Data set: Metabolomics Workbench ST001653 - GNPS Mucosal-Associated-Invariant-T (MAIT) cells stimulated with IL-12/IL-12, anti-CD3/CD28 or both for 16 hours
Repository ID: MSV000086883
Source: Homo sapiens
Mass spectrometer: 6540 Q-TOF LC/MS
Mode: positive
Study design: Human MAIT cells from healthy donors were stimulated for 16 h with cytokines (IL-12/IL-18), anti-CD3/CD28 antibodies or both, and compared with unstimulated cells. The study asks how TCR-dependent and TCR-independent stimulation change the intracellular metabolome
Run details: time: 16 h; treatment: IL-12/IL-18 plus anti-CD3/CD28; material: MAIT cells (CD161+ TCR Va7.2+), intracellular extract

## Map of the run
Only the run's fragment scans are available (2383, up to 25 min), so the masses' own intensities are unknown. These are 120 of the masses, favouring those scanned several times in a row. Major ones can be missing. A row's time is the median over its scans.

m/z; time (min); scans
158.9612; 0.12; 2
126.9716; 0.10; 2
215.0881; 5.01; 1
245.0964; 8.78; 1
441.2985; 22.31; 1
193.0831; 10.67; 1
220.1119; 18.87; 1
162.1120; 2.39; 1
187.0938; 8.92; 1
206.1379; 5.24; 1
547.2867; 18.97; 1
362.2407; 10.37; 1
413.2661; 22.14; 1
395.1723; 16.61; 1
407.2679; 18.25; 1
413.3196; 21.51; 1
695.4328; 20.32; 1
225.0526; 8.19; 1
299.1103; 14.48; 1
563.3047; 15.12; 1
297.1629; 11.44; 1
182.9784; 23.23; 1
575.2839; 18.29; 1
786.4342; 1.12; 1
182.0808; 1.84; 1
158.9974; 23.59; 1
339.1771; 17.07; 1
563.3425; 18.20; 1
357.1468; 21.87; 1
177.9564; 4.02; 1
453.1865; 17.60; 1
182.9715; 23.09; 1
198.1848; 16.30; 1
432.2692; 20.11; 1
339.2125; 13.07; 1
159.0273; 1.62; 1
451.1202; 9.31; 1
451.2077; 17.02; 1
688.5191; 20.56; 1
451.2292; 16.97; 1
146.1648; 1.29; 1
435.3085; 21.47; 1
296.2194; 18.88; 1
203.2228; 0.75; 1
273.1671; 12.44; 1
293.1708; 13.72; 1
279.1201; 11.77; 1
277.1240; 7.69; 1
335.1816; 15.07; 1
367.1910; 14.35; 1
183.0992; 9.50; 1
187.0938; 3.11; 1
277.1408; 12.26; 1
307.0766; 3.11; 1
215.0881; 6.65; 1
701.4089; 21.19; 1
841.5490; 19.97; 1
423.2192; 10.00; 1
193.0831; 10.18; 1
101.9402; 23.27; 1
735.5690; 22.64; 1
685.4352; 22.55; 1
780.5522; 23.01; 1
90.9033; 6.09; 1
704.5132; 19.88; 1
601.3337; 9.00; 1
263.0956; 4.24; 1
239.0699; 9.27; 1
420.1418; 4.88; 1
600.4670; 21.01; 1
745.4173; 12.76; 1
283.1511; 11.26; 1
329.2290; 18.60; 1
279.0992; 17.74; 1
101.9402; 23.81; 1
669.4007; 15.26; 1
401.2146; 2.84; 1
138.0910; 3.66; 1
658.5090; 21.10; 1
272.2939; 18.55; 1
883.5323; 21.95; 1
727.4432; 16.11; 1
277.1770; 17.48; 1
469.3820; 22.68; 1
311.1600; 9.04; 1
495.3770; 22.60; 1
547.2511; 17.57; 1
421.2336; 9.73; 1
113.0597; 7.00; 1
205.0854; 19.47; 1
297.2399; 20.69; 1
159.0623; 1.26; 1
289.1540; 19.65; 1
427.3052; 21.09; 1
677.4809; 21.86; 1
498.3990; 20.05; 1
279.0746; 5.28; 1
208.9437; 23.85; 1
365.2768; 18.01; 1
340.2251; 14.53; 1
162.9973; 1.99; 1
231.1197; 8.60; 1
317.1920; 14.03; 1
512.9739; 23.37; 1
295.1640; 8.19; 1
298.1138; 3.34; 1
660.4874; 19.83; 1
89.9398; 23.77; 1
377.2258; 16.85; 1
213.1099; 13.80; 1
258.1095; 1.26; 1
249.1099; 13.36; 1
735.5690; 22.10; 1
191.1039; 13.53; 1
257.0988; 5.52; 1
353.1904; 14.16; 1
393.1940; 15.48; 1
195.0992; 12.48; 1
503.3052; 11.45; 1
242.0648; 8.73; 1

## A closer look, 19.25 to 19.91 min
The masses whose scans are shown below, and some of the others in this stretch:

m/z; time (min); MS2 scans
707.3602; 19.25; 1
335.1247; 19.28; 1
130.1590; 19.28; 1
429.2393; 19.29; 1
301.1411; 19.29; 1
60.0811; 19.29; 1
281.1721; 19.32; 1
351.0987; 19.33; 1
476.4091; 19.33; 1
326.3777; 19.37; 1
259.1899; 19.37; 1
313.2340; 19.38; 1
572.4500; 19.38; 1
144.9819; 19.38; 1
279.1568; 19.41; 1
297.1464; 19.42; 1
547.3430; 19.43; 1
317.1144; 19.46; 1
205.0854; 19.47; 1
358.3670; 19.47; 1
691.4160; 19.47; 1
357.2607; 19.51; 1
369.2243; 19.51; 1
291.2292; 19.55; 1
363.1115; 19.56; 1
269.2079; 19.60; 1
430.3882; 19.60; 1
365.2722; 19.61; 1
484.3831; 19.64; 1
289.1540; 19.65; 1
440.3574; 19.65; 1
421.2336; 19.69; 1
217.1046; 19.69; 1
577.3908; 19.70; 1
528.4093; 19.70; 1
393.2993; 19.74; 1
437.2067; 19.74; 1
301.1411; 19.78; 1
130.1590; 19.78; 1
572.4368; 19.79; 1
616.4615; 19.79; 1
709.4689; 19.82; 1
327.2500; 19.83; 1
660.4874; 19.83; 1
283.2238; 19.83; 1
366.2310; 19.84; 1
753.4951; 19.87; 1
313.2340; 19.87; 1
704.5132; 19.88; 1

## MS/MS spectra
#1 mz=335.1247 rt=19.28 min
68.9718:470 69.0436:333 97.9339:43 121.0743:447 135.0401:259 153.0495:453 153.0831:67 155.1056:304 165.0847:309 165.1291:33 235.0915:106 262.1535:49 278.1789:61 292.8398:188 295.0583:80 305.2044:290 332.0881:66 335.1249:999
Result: Ion formula probably C19H20NaO4+. This scan alone may not settle the call. Some main peaks are unassigned, so the spectrum may be mixed.

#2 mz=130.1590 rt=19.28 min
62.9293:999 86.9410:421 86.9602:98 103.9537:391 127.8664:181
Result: Composition C8H20N+; not identified further. Some main peaks are unassigned, so the spectrum may be mixed.

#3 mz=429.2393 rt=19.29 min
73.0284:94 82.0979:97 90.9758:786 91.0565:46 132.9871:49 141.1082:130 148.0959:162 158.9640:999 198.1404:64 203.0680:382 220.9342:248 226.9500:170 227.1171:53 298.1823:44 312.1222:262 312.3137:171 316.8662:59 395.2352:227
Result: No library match. No formula scored well. By mass alone: 148.0959 C6H14NO3+, 73.0284 C3H5O2+.

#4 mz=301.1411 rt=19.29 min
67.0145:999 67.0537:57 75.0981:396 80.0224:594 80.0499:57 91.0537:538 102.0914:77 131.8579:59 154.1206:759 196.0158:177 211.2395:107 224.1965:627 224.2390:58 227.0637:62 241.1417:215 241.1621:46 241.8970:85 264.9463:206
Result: Ion formula probably C16H22NaO4+.

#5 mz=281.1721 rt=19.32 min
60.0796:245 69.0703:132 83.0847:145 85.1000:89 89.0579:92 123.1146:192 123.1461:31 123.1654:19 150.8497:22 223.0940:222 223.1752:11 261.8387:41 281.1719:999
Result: Ion C14H26NaO4+, likely [M+Na]+ of C14H26O4; structure open. (p = 0.93). Class: Fatty Acyls. Another ion of the same compound would help confirm this.
Peak assignments: 281.1719: C14H26NaO4+ precursor | 223.0940: C10H16NaO4+ (loss of C4H10) | 85.1000: C6H13+ | 83.0847: C6H11+ | 69.0703: C5H9+

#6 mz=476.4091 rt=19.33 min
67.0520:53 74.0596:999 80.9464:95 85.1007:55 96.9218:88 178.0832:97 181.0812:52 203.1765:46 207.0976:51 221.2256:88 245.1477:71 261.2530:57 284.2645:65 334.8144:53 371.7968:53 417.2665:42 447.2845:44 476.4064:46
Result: Ion formula probably C30H54NO3+. (p = 0.57).
Peak assignments: 476.4064: C30H54NO3+ precursor | 221.2256: C16H29+ | 85.1007: C6H13+ | 74.0596: C3H8NO+

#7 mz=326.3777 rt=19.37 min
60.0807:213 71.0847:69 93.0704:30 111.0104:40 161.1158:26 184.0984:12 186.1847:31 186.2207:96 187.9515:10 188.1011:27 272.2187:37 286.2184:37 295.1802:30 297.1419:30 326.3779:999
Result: Tentatively Didecyl-dimethylammonium, CCCCCCCCCC[N+](C)(C)CCCCCCCCCC or a related isomer (C22H48N, [M]+). (p = 0.61).
Peak assignments: 326.3779: C22H48N+ precursor | 186.2207: C12H28N+ | 71.0847: C5H11+ | 60.0807: C3H10N+
Candidates for C22H48N [M]+, with the chance of each: Didecyl-dimethylammonium, CCCCCCCCCC[N+](C)(C)CCCCCCCCCC 0.44 | something else 0.56

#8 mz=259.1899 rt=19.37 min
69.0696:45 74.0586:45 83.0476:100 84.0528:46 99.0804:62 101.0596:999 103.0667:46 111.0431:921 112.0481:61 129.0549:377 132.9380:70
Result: Appears at about the same time as scan 5, and together they fit one molecule, C14H26O4, as [M+Na]+ there and [M+H]+ here. That would make the ion C14H27O4+.
Peak assignments: 129.0549: C6H9O3+ | 111.0431: C6H7O2+ | 101.0596: C5H9O2+ | 99.0804: C6H11O+ | 69.0696: C5H9+
Candidates for C14H26O4 [M+H]+, with the chance of each: Diisobutyl adipate, CC(C)COC(=O)CCCCC(=O)OCC(C)C 0.25 | dibutyladipate, CCCCOC(=O)CCCCC(=O)OCCCC 0.14 | something else 0.61

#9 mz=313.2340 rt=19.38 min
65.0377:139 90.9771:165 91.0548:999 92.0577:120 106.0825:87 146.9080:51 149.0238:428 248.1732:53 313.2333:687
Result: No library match. No formula scored well. By mass alone: 91.0548 C7H7+, 65.0377 C5H5+. Possible markers: 91.0548 (benzyl or tropylium).

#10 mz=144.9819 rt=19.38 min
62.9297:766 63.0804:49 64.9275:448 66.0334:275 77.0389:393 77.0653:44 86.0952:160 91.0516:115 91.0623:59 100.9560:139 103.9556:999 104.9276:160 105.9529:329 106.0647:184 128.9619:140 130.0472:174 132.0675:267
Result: Reads as inorganic or metal-containing ion. (p = 0.80)

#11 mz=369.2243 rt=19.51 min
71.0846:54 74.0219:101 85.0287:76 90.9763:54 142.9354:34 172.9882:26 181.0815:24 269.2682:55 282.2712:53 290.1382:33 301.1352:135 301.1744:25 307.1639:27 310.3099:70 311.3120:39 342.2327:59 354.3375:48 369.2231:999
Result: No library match. No formula scored well. By mass alone: 85.0287 C4H5O2+, 71.0846 C5H11+.

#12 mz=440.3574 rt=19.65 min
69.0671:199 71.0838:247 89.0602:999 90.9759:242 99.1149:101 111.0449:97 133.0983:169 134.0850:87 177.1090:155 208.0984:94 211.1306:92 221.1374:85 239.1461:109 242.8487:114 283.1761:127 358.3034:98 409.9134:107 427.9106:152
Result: Ion formula probably C22H50NO7+. Some main peaks are unassigned, so the spectrum may be mixed.

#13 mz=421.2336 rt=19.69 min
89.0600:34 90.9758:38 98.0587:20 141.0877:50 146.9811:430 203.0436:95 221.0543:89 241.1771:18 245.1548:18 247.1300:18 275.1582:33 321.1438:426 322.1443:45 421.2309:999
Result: Ion C18H39NaO7P+, likely [M+Na]+ of C18H39O7P; structure open. (p = 0.97).
Peak assignments: 421.2309: C18H39NaO7P+ precursor | 321.1438: C12H27NaO6P+ | 241.1771: C12H26NaO3+ | 221.0543: C6H15NaO5P+ | 203.0436: C6H13NaO4P+ | 146.9811: C2H5NaO4P+ | 141.0877: C6H14NaO2+ | 89.0600: C4H9O2+
Candidates for C18H39O7P [M+Na]+, with the chance of each: Tri(butoxyethyl)phosphate, CCCCOCCOP(=O)(OCCOCCCC)OCCOCCCC 0.17 | something else 0.83

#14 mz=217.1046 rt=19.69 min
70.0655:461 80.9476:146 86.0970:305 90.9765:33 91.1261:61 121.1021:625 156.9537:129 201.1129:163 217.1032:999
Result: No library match. No formula scored well. By mass alone: 86.0970 C5H12N+, 70.0655 C4H8N+. Possible markers: 86.0970 (leucine or isoleucine immonium), 70.0655 (proline immonium).

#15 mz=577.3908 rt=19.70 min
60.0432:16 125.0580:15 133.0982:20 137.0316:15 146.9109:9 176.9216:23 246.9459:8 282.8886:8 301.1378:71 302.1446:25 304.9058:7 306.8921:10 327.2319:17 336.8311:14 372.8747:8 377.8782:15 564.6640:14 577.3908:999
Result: Composition C28H58NaO10+; not identified further. Another ion of the same compound would help confirm this.

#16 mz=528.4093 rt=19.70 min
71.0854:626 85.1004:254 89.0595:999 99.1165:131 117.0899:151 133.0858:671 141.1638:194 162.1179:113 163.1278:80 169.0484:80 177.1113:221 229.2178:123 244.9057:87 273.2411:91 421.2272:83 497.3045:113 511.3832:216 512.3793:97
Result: Tentatively CCCCCCCCCCOCCOCCOCCOCCOCCOCCOCCOCCO or a related isomer (C26H54O9, [M+NH4]+). (p = 0.67).
Peak assignments: 512.3793: C25H54NO9+ (loss of CH4) | 511.3832: C26H55O9+ (loss of NH3) | 273.2411: C16H33O3+ | 177.1113: C8H17O4+ | 169.0484: C8H9O4+ | 141.1638: C10H21+ | 133.0858: C6H13O3+ | 117.0899: C6H13O2+ | 99.1165: C7H15+ | 89.0595: C4H9O2+ | 85.1004: C6H13+ | 71.0854: C5H11+

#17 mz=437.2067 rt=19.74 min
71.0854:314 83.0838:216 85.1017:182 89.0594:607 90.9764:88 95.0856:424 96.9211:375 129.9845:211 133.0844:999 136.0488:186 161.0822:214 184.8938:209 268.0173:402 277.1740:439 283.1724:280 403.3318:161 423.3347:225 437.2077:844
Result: Elutes with scan 13, and together they fit one molecule, C18H39O7P, as [M+Na]+ there and [M+K]+ here. From this scan alone: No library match. No formula scored well. By mass alone: 95.0856 C7H11+, 89.0594 C4H9O2+, 85.1017 C6H13+, 71.0854 C5H11+. Possible markers: 89.0594 (polyethylene glycol unit).

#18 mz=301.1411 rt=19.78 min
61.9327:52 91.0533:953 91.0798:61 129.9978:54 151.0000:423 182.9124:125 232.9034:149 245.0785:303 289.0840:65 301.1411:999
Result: Ion formula probably C16H22NaO4+. (p = 0.90).
Peak assignments: 301.1411: C16H22NaO4+ precursor | 245.0785: C12H14NaO4+ (loss of C4H8) | 151.0000: C5H4NaO4+ | 91.0533: C7H7+

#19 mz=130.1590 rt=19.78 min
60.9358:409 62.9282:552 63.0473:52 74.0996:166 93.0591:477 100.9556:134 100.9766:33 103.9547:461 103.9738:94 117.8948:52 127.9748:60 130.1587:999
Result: Ion formula probably C8H20N+. Some main peaks are unassigned, so the spectrum may be mixed.

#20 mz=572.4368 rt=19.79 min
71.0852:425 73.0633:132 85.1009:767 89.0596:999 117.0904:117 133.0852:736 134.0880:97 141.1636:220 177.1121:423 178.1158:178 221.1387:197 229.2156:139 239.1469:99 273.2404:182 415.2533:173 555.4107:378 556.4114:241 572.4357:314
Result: Ion C28H62NO10+, likely [M+NH4]+ of C28H58O10; structure open. (p = 0.93). Class: Organooxygen compounds.
Peak assignments: 572.4357: C28H62NO10+ precursor | 555.4107: C28H59O10+ (loss of NH3) | 415.2533: C18H39O10+ | 273.2404: C16H33O3+ | 229.2156: C14H29O2+ | 221.1387: C10H21O5+ | 177.1121: C8H17O4+ | 141.1636: C10H21+ | 133.0852: C6H13O3+ | 117.0904: C6H13O2+ | 89.0596: C4H9O2+ | 85.1009: C6H13+ | 71.0852: C5H11+
Candidates for C28H58O10 [M+NH4]+, with the chance of each: CCCCCCCCCCOCCOCCOCCOCCOCCOCCOCCOCCOCCO 0.53 | CC(C)CCCCCCCOCCOCCOCCOCCOCCOCCOCCOCCOCCO 0.04 | something else 0.43

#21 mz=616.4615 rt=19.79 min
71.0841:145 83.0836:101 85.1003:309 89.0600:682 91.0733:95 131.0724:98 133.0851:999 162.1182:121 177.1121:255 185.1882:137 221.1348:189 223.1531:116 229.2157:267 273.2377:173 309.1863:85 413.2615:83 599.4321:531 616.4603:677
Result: Ion C30H66NO11+, likely [M+NH4]+ of C30H62O11; structure open. (p = 0.93). Class: Organooxygen compounds.
Peak assignments: 616.4603: C30H66NO11+ precursor | 599.4321: C30H63O11+ (loss of NH3) | 229.2157: C14H29O2+ | 223.1531: C10H23O5+ | 177.1121: C8H17O4+ | 133.0851: C6H13O3+ | 89.0600: C4H9O2+ | 85.1003: C6H13+
Candidates for C30H62O11 [M+NH4]+, with the chance of each: CCCCCCCCCCOCCOCCOCCOCCOCCOCCOCCOCCOCCOCCO 0.46 | something else 0.54

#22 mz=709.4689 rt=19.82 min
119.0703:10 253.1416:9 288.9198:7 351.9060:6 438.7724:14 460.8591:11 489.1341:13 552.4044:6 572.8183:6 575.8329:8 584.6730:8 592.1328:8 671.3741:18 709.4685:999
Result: Ion formula probably C34H70NaO13+. Another ion of the same compound would help confirm this.

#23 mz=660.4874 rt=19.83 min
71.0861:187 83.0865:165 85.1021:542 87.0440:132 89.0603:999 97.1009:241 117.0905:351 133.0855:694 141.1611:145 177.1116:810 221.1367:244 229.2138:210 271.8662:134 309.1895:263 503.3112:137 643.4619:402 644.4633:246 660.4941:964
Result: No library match. No formula scored well. Neutral losses: NH3 to 643.4619. By mass alone: 97.1009 C7H13+, 89.0603 C4H9O2+, 87.0440 C4H7O2+, 71.0861 C5H11+. Possible markers: 89.0603 (polyethylene glycol unit).

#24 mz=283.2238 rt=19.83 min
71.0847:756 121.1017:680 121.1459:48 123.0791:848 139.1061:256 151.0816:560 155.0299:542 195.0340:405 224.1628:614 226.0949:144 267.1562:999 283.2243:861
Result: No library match. No formula scored well. By mass alone: 71.0847 C5H11+.

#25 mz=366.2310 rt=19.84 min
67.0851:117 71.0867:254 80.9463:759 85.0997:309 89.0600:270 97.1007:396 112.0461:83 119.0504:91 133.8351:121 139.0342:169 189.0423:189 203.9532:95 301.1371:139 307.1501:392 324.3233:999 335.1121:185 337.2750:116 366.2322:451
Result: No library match. No formula scored well. By mass alone: 97.1007 C7H13+, 89.0600 C4H9O2+. Possible markers: 89.0600 (polyethylene glycol unit).

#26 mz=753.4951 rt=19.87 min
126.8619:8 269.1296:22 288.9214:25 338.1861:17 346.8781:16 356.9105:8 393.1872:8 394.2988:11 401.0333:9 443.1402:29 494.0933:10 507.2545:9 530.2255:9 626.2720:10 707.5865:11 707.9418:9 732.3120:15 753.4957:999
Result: Ion formula probably C36H74NaO14+. Another ion of the same compound would help confirm this.

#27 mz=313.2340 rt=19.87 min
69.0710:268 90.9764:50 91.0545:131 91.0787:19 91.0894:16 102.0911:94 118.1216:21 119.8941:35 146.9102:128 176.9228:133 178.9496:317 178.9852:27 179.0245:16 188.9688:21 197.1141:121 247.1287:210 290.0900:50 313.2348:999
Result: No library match. No formula scored well. By mass alone: 118.1216 C6H16NO+, 91.0545 C7H7+. Possible markers: 91.0545 (benzyl or tropylium).

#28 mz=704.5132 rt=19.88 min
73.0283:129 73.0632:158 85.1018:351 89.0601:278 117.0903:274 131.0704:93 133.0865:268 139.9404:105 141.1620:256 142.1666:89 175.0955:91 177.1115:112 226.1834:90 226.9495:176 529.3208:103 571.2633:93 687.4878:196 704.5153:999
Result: Ion formula probably C34H74NO13+.

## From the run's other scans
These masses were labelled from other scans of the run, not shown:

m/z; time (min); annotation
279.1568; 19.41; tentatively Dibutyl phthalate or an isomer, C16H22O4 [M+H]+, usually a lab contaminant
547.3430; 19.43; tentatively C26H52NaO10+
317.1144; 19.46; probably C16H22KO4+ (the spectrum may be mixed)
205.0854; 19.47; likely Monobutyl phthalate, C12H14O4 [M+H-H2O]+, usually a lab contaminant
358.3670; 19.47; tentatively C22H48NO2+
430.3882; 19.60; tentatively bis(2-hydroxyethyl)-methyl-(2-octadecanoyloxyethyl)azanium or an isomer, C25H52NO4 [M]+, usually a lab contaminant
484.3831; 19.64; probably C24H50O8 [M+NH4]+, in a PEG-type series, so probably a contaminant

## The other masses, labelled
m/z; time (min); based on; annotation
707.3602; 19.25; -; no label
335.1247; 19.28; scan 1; tentatively C19H20NaO4+ (the spectrum may be mixed)
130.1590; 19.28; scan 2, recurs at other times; probably C8H20N+ (the spectrum may be mixed) (perhaps background, or a peak's tail)
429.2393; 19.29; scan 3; no label
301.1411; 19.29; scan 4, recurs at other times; tentatively C16H22NaO4+ (perhaps background, or a peak's tail)
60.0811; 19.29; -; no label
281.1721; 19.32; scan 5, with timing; probably [M+Na]+ of the molecule that gives 259.1899 (C14H26O4)
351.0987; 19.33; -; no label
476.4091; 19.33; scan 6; tentatively C30H54NO3+
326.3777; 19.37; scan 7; tentatively Didecyl-dimethylammonium or an isomer, C22H48N [M]+, usually a lab contaminant
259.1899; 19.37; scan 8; probably C14H26O4 [M+H]+
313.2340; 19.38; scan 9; no label
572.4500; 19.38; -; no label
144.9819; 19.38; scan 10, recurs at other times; probably an inorganic or metal-containing ion (perhaps background, or a peak's tail)
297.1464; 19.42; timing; probably [M+K]+ of the molecule that gives 259.1899 (C14H26O4)
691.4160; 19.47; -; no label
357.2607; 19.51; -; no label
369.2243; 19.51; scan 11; no label
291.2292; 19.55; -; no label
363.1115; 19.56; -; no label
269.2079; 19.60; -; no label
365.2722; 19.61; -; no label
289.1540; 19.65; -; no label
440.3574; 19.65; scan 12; tentatively C22H50NO7+ (the spectrum may be mixed), in a PEG-type series, so probably a contaminant
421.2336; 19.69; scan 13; probably C18H39O7P [M+Na]+
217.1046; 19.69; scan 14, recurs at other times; no label (perhaps background, or a peak's tail)
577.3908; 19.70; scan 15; probably C28H58NaO10+
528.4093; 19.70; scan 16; tentatively CCCCCCCCCCOCCOCCOCCOCCOCCOCCOCCOCCO or an isomer, C26H54O9 [M+NH4]+, usually a lab contaminant
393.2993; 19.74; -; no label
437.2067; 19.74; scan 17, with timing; probably [M+K]+ of the molecule that gives 421.2336 (C18H39O7P)
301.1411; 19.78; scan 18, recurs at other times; tentatively C16H22NaO4+ (perhaps background, or a peak's tail)
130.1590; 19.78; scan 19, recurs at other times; tentatively C8H20N+ (the spectrum may be mixed) (perhaps background, or a peak's tail)
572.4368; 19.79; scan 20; probably C28H58O10 [M+NH4]+, in a PEG-type series, so probably a contaminant
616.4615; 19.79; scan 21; probably C30H62O11 [M+NH4]+, in a PEG-type series, so probably a contaminant
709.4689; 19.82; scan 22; tentatively C34H70NaO13+
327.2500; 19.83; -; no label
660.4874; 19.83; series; probably an ethoxylated polymer, one of a series 44.026 Da apart in neutral mass
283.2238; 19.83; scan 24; no label
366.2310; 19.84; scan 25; no label
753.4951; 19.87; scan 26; tentatively C36H74NaO14+
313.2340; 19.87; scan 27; no label
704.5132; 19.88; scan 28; tentatively C34H74NO13+, in a PEG-type series, so probably a contaminant

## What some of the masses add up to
- At 19.37 min, 3 masses probably come from one molecule, C14H26O4: 259.1899 [M+H]+, 281.1721 [M+Na]+ and 297.1464 [M+K]+.
- At 19.69 min, 2 masses probably come from one molecule, C18H39O7P: 421.2336 [M+Na]+ and 437.2067 [M+K]+.